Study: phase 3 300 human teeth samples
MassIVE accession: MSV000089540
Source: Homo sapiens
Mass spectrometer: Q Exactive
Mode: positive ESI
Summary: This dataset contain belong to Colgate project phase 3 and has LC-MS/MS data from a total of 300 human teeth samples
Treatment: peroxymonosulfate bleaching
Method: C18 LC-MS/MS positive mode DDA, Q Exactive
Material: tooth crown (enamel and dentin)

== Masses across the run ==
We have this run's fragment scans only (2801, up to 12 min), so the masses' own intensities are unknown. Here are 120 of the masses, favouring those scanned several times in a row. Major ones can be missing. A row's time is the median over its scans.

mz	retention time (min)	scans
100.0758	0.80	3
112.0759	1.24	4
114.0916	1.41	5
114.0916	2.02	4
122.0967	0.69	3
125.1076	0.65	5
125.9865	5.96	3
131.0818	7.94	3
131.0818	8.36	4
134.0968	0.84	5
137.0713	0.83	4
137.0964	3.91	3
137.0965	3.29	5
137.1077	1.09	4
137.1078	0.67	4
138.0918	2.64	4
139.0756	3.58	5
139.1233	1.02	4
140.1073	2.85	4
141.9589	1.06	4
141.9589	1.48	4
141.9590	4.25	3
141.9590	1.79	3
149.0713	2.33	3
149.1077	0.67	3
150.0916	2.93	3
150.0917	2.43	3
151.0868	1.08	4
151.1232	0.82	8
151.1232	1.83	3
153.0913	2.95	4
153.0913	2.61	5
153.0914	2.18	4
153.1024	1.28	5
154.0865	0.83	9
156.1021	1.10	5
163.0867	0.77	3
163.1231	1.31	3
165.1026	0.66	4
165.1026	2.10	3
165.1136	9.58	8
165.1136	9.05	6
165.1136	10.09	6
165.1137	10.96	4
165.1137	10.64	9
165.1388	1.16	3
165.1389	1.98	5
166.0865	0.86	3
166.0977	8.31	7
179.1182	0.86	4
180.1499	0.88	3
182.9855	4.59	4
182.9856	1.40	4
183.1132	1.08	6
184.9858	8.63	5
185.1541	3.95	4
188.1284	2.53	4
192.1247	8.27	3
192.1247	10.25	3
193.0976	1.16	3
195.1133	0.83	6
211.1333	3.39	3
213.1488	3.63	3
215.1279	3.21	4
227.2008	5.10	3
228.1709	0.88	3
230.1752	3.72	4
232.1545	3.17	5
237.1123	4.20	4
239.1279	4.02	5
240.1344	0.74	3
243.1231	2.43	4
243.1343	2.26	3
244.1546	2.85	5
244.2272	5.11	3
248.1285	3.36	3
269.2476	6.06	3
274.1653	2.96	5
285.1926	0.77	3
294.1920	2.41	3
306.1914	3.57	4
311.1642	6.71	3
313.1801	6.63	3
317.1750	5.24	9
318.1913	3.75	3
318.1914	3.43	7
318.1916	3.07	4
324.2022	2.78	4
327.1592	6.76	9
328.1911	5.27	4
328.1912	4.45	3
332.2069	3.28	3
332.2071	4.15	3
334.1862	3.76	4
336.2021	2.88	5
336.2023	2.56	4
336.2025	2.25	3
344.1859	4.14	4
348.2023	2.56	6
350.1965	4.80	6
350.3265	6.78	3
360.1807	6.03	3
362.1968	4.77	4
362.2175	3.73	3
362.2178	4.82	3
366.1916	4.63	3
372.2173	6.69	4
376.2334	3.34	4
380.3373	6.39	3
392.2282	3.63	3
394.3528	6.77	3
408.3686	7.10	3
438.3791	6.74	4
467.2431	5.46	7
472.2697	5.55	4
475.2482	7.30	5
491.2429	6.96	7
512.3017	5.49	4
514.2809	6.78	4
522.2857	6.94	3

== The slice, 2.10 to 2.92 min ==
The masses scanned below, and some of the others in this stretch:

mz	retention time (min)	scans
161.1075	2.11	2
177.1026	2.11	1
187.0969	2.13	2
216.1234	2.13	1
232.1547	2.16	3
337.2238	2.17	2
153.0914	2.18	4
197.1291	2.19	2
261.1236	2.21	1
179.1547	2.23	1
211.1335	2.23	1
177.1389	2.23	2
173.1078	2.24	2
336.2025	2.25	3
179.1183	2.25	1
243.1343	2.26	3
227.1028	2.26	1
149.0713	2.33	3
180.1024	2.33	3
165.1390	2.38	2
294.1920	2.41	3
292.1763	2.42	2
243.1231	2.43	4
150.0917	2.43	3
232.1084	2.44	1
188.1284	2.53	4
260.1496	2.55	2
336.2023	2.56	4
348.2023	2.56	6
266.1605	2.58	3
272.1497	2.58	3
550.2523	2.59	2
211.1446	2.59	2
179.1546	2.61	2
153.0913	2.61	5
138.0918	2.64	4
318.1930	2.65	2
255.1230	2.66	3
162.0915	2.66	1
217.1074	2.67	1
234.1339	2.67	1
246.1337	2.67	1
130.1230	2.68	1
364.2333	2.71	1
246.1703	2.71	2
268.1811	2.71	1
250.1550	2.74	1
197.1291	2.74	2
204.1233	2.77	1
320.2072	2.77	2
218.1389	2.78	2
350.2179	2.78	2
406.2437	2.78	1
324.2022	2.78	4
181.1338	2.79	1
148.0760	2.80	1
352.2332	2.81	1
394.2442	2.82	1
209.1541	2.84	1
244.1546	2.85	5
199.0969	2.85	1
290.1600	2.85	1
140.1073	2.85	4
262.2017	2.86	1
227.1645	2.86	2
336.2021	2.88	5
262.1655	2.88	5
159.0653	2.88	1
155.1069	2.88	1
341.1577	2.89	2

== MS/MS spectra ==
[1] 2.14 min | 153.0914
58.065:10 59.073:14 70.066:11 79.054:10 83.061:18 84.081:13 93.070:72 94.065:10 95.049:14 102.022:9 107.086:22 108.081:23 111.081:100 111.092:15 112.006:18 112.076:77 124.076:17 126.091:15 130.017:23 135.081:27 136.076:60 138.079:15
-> Mass differences fit H2O to 135.081, C2H2O to 111.081, CH2O2 to 107.086, C2H4O2 to 93.070. Small ions: 135.081 C9H11O+, 124.076 C7H10NO+, 112.076 C6H10NO+, 111.092 C6H11N2+, 111.081 C7H11O+, 108.081 C7H10N+, 107.086 C8H11+, 95.049 C6H7O+, 94.065 C6H8N+, 93.070 C7H9+, 84.081 C5H10N+, 83.061 C4H7N2+, 79.054 C6H7+, 58.065 C3H8N+.

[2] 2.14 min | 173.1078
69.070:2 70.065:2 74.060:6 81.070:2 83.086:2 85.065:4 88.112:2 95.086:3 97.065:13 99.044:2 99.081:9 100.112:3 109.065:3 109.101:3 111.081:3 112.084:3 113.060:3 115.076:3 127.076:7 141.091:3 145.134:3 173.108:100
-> Composition C11H13N2+; not identified further. This scan alone may not settle the call.

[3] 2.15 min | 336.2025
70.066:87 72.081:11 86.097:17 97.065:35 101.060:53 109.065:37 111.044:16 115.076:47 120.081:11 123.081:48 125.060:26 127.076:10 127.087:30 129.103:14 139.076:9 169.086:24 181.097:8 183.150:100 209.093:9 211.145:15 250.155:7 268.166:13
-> Composition C15H30NO7+; not identified further. This scan alone may not settle the call.
Peak assignments: 169.086 C9H13O3+; 139.076 C8H11O2+; 127.076 C7H11O2+; 125.060 C7H9O2+; 115.076 C6H11O2+; 111.044 C6H7O2+; 109.065 C7H9O+; 101.060 C5H9O2+; 97.065 C6H9O+

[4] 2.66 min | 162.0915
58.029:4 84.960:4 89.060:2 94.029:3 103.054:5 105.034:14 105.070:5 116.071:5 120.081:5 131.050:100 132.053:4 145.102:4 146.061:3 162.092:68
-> Composition C10H12NO+; not identified further.
Peak assignments: 162.092 precursor; 131.050 C9H7O+ loss of CH5N; 120.081 C8H10N+ loss of C2H2O; 105.070 C8H9+ loss of C2H3NO; 105.034 C7H5O+ loss of C3H7N; 103.054 C8H7+ loss of C2H5NO; 58.029 C2H4NO+ loss of C8H8

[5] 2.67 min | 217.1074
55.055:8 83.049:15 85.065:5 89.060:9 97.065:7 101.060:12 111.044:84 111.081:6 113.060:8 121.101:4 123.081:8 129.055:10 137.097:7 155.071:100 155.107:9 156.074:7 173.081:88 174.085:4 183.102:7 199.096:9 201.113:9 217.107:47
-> Composition C10H17O5+; not identified further.
Peak assignments: 217.107 precursor; 199.096 C10H15O4+ loss of H2O; 173.081 C8H13O4+ loss of C2H4O; 155.107 C9H15O2+ loss of CH2O3; 155.071 C8H11O3+ loss of C2H6O2; 137.097 C9H13O+ loss of CH4O4; 129.055 C6H9O3+ loss of C4H8O2; 113.060 C6H9O2+ loss of C4H8O3; 111.081 C7H11O+ loss of C3H6O4; 111.044 C6H7O2+ loss of C4H10O3; 101.060 C5H9O2+ loss of C5H8O3; 97.065 C6H9O+ loss of C4H8O4; 89.060 C4H9O2+ loss of C6H8O3; 85.065 C5H9O+ loss of C5H8O4; 83.049 C5H7O+ loss of C5H10O4; 55.055 C4H7+ loss of C6H10O5

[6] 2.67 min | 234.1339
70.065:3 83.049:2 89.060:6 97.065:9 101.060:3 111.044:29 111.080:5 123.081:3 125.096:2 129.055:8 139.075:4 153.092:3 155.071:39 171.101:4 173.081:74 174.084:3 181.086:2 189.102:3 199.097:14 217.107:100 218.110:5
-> Composition C10H20NO5+; not identified further.
Peak assignments: 217.107 C10H17O5+ loss of NH3; 199.097 C10H15O4+ loss of H2O + NH3; 173.081 C8H13O4+ loss of C2H7NO; 155.071 C8H11O3+; 139.075 C8H11O2+; 129.055 C6H9O3+ loss of C4H11NO2; 111.080 C7H11O+ loss of C3H9NO4; 111.044 C6H7O2+; 97.065 C6H9O+ loss of C4H11NO4; 89.060 C4H9O2+ loss of C6H11NO3

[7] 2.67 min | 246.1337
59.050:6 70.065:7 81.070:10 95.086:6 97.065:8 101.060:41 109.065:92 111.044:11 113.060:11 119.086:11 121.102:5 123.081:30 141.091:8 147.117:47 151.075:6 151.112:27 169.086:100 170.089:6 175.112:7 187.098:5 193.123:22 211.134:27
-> C11H20NO5+; most likely C11H16O5 as [M+NH4]+. No structure assigned.
Peak assignments: 187.098 C9H15O4+ loss of C2H5NO; 169.086 C9H13O3+ loss of C2H7NO2; 151.112 C10H15O+ loss of CH5NO4; 151.075 C9H11O2+; 141.091 C8H13O2+ loss of C3H7NO3; 121.102 C9H13+ loss of C2H7NO5; 119.086 C9H11+; 113.060 C6H9O2+ loss of C5H11NO3; 111.044 C6H7O2+ loss of C5H13NO3; 109.065 C7H9O+ loss of C4H11NO4; 101.060 C5H9O2+ loss of C6H11NO3; 97.065 C6H9O+ loss of C5H11NO4; 95.086 C7H11+ loss of C4H9NO5; 81.070 C6H9+ loss of C5H11NO5; 59.050 C3H7O+ loss of C8H13NO4

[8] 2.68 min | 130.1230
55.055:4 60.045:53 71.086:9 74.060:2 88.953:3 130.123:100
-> C7H16NO+; most likely C7H15NO as [M+H]+. No structure assigned.
Candidates for C7H15NO [M+H]+, with the chance of each: N-pentylacetamide, CCCCCNC(C)=O (0.07); N-(3-Methylbutyl)acetamide, CC(=O)NCCC(C)C (0.04); not listed (0.89)
Peak assignments: 130.123 precursor; 74.060 C3H8NO+ loss of C4H8; 71.086 C5H11+ loss of C2H5NO; 60.045 C2H6NO+ loss of C5H10; 55.055 C4H7+ loss of C3H9NO

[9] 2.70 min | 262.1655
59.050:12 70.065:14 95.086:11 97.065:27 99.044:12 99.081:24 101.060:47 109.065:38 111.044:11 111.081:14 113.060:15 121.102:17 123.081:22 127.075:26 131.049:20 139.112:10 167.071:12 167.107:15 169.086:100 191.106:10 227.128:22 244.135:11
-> C12H24NO5+; most likely C12H20O5 as [M+NH4]+. No structure assigned.
Peak assignments: 227.128 C12H19O4+ loss of H2O + NH3; 191.106 C12H15O2+; 169.086 C9H13O3+; 167.107 C10H15O2+; 167.071 C9H11O3+; 139.112 C9H15O+ loss of C3H9NO4; 131.049 C9H7O+; 127.075 C7H11O2+ loss of C5H13NO3; 121.102 C9H13+; 113.060 C6H9O2+ loss of C6H15NO3; 111.081 C7H11O+ loss of C5H13NO4; 111.044 C6H7O2+; 109.065 C7H9O+; 101.060 C5H9O2+ loss of C7H15NO3; 99.081 C6H11O+ loss of C6H13NO4; 99.044 C5H7O2+ loss of C7H17NO3; 97.065 C6H9O+ loss of C6H15NO4; 95.086 C7H11+ loss of C5H13NO5; 59.050 C3H7O+

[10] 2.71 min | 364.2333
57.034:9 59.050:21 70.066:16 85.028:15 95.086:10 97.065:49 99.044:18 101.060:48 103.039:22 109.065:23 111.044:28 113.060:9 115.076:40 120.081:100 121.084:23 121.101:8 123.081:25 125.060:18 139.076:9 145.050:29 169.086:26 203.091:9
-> Composition C17H34NO7+; not identified further.
Peak assignments: 203.091 C9H15O5+ loss of C8H19NO2; 169.086 C9H13O3+; 145.050 C6H9O4+; 139.076 C8H11O2+; 125.060 C7H9O2+; 121.101 C9H13+; 115.076 C6H11O2+; 113.060 C6H9O2+; 111.044 C6H7O2+; 109.065 C7H9O+; 103.039 C4H7O3+; 101.060 C5H9O2+; 99.044 C5H7O2+; 97.065 C6H9O+; 95.086 C7H11+; 85.028 C4H5O2+; 59.050 C3H7O+; 57.034 C3H5O+

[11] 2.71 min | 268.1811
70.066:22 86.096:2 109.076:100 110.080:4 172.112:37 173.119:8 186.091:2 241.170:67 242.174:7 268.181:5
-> Composition C17H22N3+; not identified further.
Peak assignments: 268.181 precursor; 241.170 C16H21N2+ loss of HCN; 172.112 C12H14N+ loss of C5H8N2; 109.076 C6H9N2+ loss of C11H13N; 70.066 C4H8N+ loss of C13H14N2

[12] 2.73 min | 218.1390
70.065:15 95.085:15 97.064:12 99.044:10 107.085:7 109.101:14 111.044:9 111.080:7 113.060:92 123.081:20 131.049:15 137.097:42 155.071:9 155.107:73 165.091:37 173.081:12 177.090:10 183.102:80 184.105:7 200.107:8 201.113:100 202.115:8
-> Composition C10H20NO4+; not identified further.
Peak assignments: 201.113 C10H17O4+ loss of NH3; 183.102 C10H15O3+ loss of H2O + NH3; 173.081 C8H13O4+ loss of C2H7N; 165.091 C10H13O2+ loss of 2 H2O + NH3; 155.107 C9H15O2+ loss of CH5NO2; 155.071 C8H11O3+; 137.097 C9H13O+; 113.060 C6H9O2+ loss of C4H11NO2; 111.080 C7H11O+ loss of C3H9NO3; 111.044 C6H7O2+; 109.101 C8H13+ loss of C2H7NO4; 107.085 C8H11+; 99.044 C5H7O2+ loss of C5H13NO2; 97.064 C6H9O+ loss of C4H11NO3; 95.085 C7H11+ loss of C3H9NO4

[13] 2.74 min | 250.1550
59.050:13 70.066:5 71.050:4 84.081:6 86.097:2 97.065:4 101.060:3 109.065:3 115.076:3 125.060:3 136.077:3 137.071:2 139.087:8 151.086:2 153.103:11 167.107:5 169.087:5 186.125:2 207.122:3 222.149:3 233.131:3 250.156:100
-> Tentative composition C13H20N3O2+.
Peak assignments: 250.156 precursor; 186.125 C8H16N3O2+ loss of C5H4; 167.107 C10H15O2+ loss of C3H5N3; 153.103 C8H13N2O+ loss of C5H7NO; 151.086 C8H11N2O+ loss of C5H9NO; 139.087 C7H11N2O+ loss of C6H9NO; 137.071 C7H9N2O+ loss of C6H11NO; 136.077 C8H10NO+ loss of C5H10N2O; 125.060 C7H9O2+ loss of C6H11N3; 115.076 C6H11O2+ loss of C7H9N3; 109.065 C7H9O+ loss of C6H11N3O; 101.060 C5H9O2+ loss of C8H11N3; 97.065 C6H9O+ loss of C7H11N3O; 86.097 C5H12N+ loss of C8H8N2O2; 84.081 C5H10N+ loss of C8H10N2O2; 71.050 C4H7O+ loss of C9H13N3O; 70.066 C4H8N+ loss of C9H12N2O2; 59.050 C3H7O+ loss of C10H13N3O

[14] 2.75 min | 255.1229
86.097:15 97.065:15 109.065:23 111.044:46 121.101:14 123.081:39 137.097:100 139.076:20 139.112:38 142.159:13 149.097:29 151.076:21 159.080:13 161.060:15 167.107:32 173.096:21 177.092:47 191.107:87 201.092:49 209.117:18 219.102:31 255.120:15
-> C13H19O5+ fits the precursor's mass; [M+H]+ of C13H18O5. Structure not assigned.
Peak assignments: 219.102 C13H15O3+ loss of 2 H2O; 209.117 C12H17O3+ loss of CH2O2; 201.092 C13H13O2+ loss of 3 H2O; 191.107 C12H15O2+ loss of CH2O2 + H2O; 177.092 C11H13O2+ loss of C2H6O3; 173.096 C12H13O+; 167.107 C10H15O2+ loss of C3H4O3; 161.060 C10H9O2+; 159.080 C11H11O+; 151.076 C9H11O2+ loss of C4H8O3; 149.097 C10H13O+ loss of C3H6O4; 139.112 C9H15O+ loss of C4H4O4; 139.076 C8H11O2+ loss of C5H8O3; 137.097 C9H13O+ loss of C4H6O4; 121.101 C9H13+ loss of C4H6O5; 111.044 C6H7O2+ loss of C7H12O3; 109.065 C7H9O+ loss of C6H10O4; 97.065 C6H9O+ loss of C7H10O4

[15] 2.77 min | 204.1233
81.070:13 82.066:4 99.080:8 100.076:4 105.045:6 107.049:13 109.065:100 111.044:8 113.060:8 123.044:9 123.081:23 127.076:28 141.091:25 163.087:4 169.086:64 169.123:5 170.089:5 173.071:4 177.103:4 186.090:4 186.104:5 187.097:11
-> Composition C9H18NO4+; not identified further.
Peak assignments: 187.097 C9H15O4+ loss of NH3; 169.086 C9H13O3+ loss of H2O + NH3; 141.091 C8H13O2+ loss of CH5NO2; 127.076 C7H11O2+ loss of C2H7NO2; 123.044 C7H7O2+; 113.060 C6H9O2+ loss of C3H9NO2; 111.044 C6H7O2+; 109.065 C7H9O+; 107.049 C7H7O+; 99.080 C6H11O+ loss of C3H7NO3; 81.070 C6H9+ loss of C3H9NO4

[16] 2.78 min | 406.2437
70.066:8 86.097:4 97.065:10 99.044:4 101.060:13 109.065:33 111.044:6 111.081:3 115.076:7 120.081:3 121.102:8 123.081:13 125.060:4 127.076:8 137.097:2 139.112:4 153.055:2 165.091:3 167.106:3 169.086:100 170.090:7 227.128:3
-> C19H36NO8+; most likely C19H32O8 as [M+NH4]+. No structure assigned.
Peak assignments: 169.086 C9H13O3+; 127.076 C7H11O2+; 121.102 C9H13+; 115.076 C6H11O2+; 111.044 C6H7O2+; 109.065 C7H9O+; 101.060 C5H9O2+; 97.065 C6H9O+

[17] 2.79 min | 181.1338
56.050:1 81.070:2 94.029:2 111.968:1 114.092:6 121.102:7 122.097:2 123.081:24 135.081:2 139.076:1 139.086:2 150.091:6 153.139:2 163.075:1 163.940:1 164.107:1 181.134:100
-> Composition C10H17N2O+; not identified further.
Peak assignments: 181.134 precursor; 164.107 C10H14NO+ loss of NH3; 153.139 C9H17N2+ loss of CO; 150.091 C9H12NO+ loss of CH5N; 139.086 C7H11N2O+ loss of C3H6; 135.081 C9H11O+ loss of CH6N2; 122.097 C8H12N+ loss of C2H5NO; 121.102 C9H13+ loss of CH4N2O; 114.092 C6H12NO+ loss of C4H5N; 94.029 C5H4NO+ loss of C5H13N; 81.070 C6H9+ loss of C4H8N2O; 56.050 C3H6N+ loss of C7H11NO

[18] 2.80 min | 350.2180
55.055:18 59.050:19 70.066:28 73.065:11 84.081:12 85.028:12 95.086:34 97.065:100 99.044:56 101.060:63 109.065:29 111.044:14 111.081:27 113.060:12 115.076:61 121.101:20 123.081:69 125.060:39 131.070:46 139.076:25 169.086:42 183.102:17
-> Composition C16H32NO7+; not identified further.
Peak assignments: 183.102 C10H15O3+; 169.086 C9H13O3+; 139.076 C8H11O2+; 131.070 C6H11O3+; 125.060 C7H9O2+; 121.101 C9H13+; 115.076 C6H11O2+; 113.060 C6H9O2+; 111.081 C7H11O+; 111.044 C6H7O2+; 109.065 C7H9O+; 101.060 C5H9O2+; 99.044 C5H7O2+; 97.065 C6H9O+; 95.086 C7H11+; 85.028 C4H5O2+; 73.065 C4H9O+; 59.050 C3H7O+; 55.055 C4H7+

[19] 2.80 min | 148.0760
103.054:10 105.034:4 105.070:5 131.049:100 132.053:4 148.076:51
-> Composition C9H10NO+; not identified further. Class: Cinnamic acids and derivatives.
Peak assignments: 148.076 precursor; 131.049 C9H7O+ loss of NH3; 105.070 C8H9+ loss of HNCO; 103.054 C8H7+ loss of CH3NO

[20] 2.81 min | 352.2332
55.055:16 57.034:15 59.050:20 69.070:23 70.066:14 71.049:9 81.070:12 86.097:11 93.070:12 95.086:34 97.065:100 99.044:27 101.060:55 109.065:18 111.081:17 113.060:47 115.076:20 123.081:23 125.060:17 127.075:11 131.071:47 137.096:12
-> C16H34NO7+; most likely C16H30O7 as [M+NH4]+. No structure assigned. Class: Organooxygen compounds.
Peak assignments: 137.096 C9H13O+; 131.071 C6H11O3+; 127.075 C7H11O2+; 125.060 C7H9O2+; 115.076 C6H11O2+; 113.060 C6H9O2+; 111.081 C7H11O+; 109.065 C7H9O+; 101.060 C5H9O2+; 99.044 C5H7O2+; 97.065 C6H9O+; 95.086 C7H11+; 93.070 C7H9+; 81.070 C6H9+; 71.049 C4H7O+; 69.070 C5H9+; 59.050 C3H7O+; 57.034 C3H5O+; 55.055 C4H7+

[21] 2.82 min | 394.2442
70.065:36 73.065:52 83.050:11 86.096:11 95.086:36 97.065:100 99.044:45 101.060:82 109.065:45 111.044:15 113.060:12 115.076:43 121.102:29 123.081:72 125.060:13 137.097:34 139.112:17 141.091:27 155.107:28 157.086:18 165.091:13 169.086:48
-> Composition C18H36NO8+; not identified further.
Peak assignments: 169.086 C9H13O3+; 165.091 C10H13O2+; 157.086 C8H13O3+; 155.107 C9H15O2+; 141.091 C8H13O2+; 139.112 C9H15O+; 137.097 C9H13O+; 125.060 C7H9O2+; 121.102 C9H13+; 115.076 C6H11O2+; 113.060 C6H9O2+; 111.044 C6H7O2+; 109.065 C7H9O+; 101.060 C5H9O2+; 99.044 C5H7O2+; 97.065 C6H9O+; 95.086 C7H11+; 83.050 C5H7O+; 73.065 C4H9O+

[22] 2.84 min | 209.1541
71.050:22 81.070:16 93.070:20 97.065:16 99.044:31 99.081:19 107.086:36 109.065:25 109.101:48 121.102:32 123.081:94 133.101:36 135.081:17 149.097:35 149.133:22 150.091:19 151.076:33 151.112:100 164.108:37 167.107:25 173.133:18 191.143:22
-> Composition C13H21O2+; not identified further.
Peak assignments: 191.143 C13H19O+ loss of H2O; 173.133 C13H17+ loss of 2 H2O; 167.107 C10H15O2+ loss of C3H6; 151.112 C10H15O+ loss of C3H6O; 151.076 C9H11O2+ loss of C4H10; 149.133 C11H17+ loss of C2H4O2; 149.097 C10H13O+ loss of C3H8O; 135.081 C9H11O+ loss of C4H10O; 133.101 C10H13+ loss of C3H8O2; 121.102 C9H13+ loss of C4H8O2; 109.101 C8H13+ loss of C5H8O2; 109.065 C7H9O+ loss of C6H12O; 107.086 C8H11+ loss of C5H10O2; 99.081 C6H11O+ loss of C7H10O; 99.044 C5H7O2+ loss of C8H14; 97.065 C6H9O+ loss of C7H12O; 93.070 C7H9+ loss of C6H12O2; 81.070 C6H9+ loss of C7H12O2; 71.050 C4H7O+ loss of C9H14O

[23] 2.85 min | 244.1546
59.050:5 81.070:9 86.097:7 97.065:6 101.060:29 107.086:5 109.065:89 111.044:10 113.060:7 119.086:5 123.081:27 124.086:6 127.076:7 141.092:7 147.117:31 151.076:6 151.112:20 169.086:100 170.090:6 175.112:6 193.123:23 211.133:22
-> C12H22NO4+; most likely C12H18O4 as [M+NH4]+. No structure assigned.
Peak assignments: 169.086 C9H13O3+ loss of C3H9NO; 151.112 C10H15O+ loss of C2H7NO3; 151.076 C9H11O2+; 147.117 C11H15+; 141.092 C8H13O2+ loss of C4H9NO2; 127.076 C7H11O2+ loss of C5H11NO2; 119.086 C9H11+; 113.060 C6H9O2+ loss of C6H13NO2; 111.044 C6H7O2+ loss of C6H15NO2; 109.065 C7H9O+ loss of C5H13NO3; 107.086 C8H11+ loss of C4H11NO4; 101.060 C5H9O2+ loss of C7H13NO2; 97.065 C6H9O+ loss of C6H13NO3; 81.070 C6H9+ loss of C6H13NO4; 59.050 C3H7O+ loss of C9H15NO3

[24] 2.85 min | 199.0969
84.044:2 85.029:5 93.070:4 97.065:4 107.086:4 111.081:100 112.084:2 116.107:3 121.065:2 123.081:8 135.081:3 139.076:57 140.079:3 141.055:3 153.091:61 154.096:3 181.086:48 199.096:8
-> C10H15O4+; most likely C10H14O4 as [M+H]+. No structure assigned.
Peak assignments: 199.096 precursor; 181.086 C10H13O3+ loss of H2O; 153.091 C9H13O2+ loss of CH2O2; 139.076 C8H11O2+ loss of C2H4O2; 111.081 C7H11O+ loss of C3H4O3; 85.029 C4H5O2+ loss of C6H10O2

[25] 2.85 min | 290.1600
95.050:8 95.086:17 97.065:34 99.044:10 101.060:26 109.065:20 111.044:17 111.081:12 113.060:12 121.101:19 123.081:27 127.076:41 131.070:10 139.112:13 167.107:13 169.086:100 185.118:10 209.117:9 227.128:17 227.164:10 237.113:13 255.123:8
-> C13H24NO6+; most likely C13H20O6 as [M+NH4]+. No structure assigned.
Peak assignments: 255.123 C13H19O5+ loss of H2O + NH3; 237.113 C13H17O4+ loss of 2 H2O + NH3; 227.128 C12H19O4+ loss of CH5NO2; 209.117 C12H17O3+; 185.118 C10H17O3+ loss of C3H7NO3; 169.086 C9H13O3+ loss of C4H11NO3; 167.107 C10H15O2+ loss of C3H9NO4; 139.112 C9H15O+ loss of C4H9NO5; 131.070 C6H11O3+ loss of C7H13NO3; 127.076 C7H11O2+ loss of C6H13NO4; 121.101 C9H13+ loss of C4H11NO6; 113.060 C6H9O2+ loss of C7H15NO4; 111.081 C7H11O+ loss of C6H13NO5; 111.044 C6H7O2+ loss of C7H17NO4; 109.065 C7H9O+ loss of C6H15NO5; 101.060 C5H9O2+ loss of C8H15NO4; 99.044 C5H7O2+ loss of C8H17NO4; 97.065 C6H9O+ loss of C7H15NO5; 95.086 C7H11+ loss of C6H13NO6; 95.050 C6H7O+ loss of C7H17NO5

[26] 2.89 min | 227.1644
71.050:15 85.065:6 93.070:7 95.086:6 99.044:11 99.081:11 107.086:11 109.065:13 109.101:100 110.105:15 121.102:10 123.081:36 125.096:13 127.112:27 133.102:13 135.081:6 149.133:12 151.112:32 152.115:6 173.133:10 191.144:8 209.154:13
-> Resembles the [M+H]+ spectrum of 6-[(2Z)-pent-2-en-1-yl]oxan-2-one (CCC=CCC1CCCC(=O)O1, m/z 169.1223); the precursor differs by +C3H6O. Ion C13H23O3+, neutral C13H22O3. The link is tentative.
Peak assignments: 209.154 C13H21O2+ loss of H2O; 191.144 C13H19O+ loss of 2 H2O; 151.112 C10H15O+ loss of C3H8O2; 133.102 C10H13+; 127.112 C8H15O+ loss of C5H8O2; 125.096 C8H13O+ loss of C5H10O2; 109.101 C8H13+ loss of C5H10O3; 109.065 C7H9O+ loss of C6H14O2; 107.086 C8H11+ loss of C5H12O3; 99.044 C5H7O2+ loss of C8H16O; 95.086 C7H11+ loss of C6H12O3; 93.070 C7H9+ loss of C6H14O3; 85.065 C5H9O+ loss of C8H14O2; 71.050 C4H7O+ loss of C9H16O2

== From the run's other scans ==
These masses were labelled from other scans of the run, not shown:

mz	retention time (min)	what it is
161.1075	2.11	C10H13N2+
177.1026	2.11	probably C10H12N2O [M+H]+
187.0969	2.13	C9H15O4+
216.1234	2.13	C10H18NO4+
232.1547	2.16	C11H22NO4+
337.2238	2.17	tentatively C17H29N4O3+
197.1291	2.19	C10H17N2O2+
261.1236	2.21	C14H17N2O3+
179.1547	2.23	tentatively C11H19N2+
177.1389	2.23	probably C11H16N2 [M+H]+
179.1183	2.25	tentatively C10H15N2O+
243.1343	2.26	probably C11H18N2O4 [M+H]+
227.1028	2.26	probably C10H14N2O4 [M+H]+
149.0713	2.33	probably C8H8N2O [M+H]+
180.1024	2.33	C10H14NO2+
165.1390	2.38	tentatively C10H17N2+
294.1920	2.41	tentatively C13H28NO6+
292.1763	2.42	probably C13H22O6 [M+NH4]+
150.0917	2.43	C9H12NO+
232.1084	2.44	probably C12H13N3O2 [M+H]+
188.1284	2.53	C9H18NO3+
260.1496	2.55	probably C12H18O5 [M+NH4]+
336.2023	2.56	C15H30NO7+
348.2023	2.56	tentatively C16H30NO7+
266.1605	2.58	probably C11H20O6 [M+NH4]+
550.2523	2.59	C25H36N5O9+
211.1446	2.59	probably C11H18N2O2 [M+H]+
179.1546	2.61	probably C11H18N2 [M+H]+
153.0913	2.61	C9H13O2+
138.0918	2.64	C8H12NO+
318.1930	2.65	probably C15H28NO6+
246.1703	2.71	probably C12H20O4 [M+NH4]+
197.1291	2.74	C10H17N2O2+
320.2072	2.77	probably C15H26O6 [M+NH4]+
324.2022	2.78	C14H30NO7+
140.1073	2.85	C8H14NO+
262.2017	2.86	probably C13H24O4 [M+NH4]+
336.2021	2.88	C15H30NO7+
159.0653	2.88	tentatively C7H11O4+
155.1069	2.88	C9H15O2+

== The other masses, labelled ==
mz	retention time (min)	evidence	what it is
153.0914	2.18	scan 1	not assigned
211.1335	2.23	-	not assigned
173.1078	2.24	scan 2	probably C11H13N2+
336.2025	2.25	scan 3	probably C15H30NO7+
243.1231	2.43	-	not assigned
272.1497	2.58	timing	probably [M+NH4]+ of the molecule that gives 255.1230 (C13H18O5)
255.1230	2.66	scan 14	probably C13H18O5 [M+H]+
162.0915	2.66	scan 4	C10H12NO+
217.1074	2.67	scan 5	C10H17O5+
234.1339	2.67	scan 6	C10H20NO5+
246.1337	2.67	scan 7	probably C11H16O5 [M+NH4]+
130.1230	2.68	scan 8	probably C7H15NO [M+H]+
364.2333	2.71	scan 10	C17H34NO7+
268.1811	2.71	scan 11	C17H22N3+
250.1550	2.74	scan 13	tentatively C13H20N3O2+
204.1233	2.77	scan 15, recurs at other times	C9H18NO4+ (perhaps background, or a peak's tail)
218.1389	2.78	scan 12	C10H20NO4+
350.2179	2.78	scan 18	C16H32NO7+
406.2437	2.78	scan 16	probably C19H32O8 [M+NH4]+
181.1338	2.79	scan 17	C10H17N2O+
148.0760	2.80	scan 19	C9H10NO+
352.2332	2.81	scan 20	probably C16H30O7 [M+NH4]+
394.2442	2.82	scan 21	C18H36NO8+
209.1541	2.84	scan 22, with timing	probably [M+H-H2O]+ of the molecule that gives 227.1645 (C13H22O3)
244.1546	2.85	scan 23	probably C12H18O4 [M+NH4]+
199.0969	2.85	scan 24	probably C10H14O4 [M+H]+
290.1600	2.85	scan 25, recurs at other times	probably C13H20O6 [M+NH4]+ (perhaps background, or a peak's tail)
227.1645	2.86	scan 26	probably C13H22O3 [M+H]+
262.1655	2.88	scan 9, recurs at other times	probably C12H20O5 [M+NH4]+ (perhaps background, or a peak's tail)
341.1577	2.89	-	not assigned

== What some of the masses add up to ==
- At 2.66 min, 2 masses probably come from one molecule, C13H18O5: 255.1230 [M+H]+ and 272.1497 [M+NH4]+.
- At 2.86 min, 2 masses probably come from one molecule, C13H22O3: 227.1645 [M+H]+ and 209.1541 [M+H-H2O]+.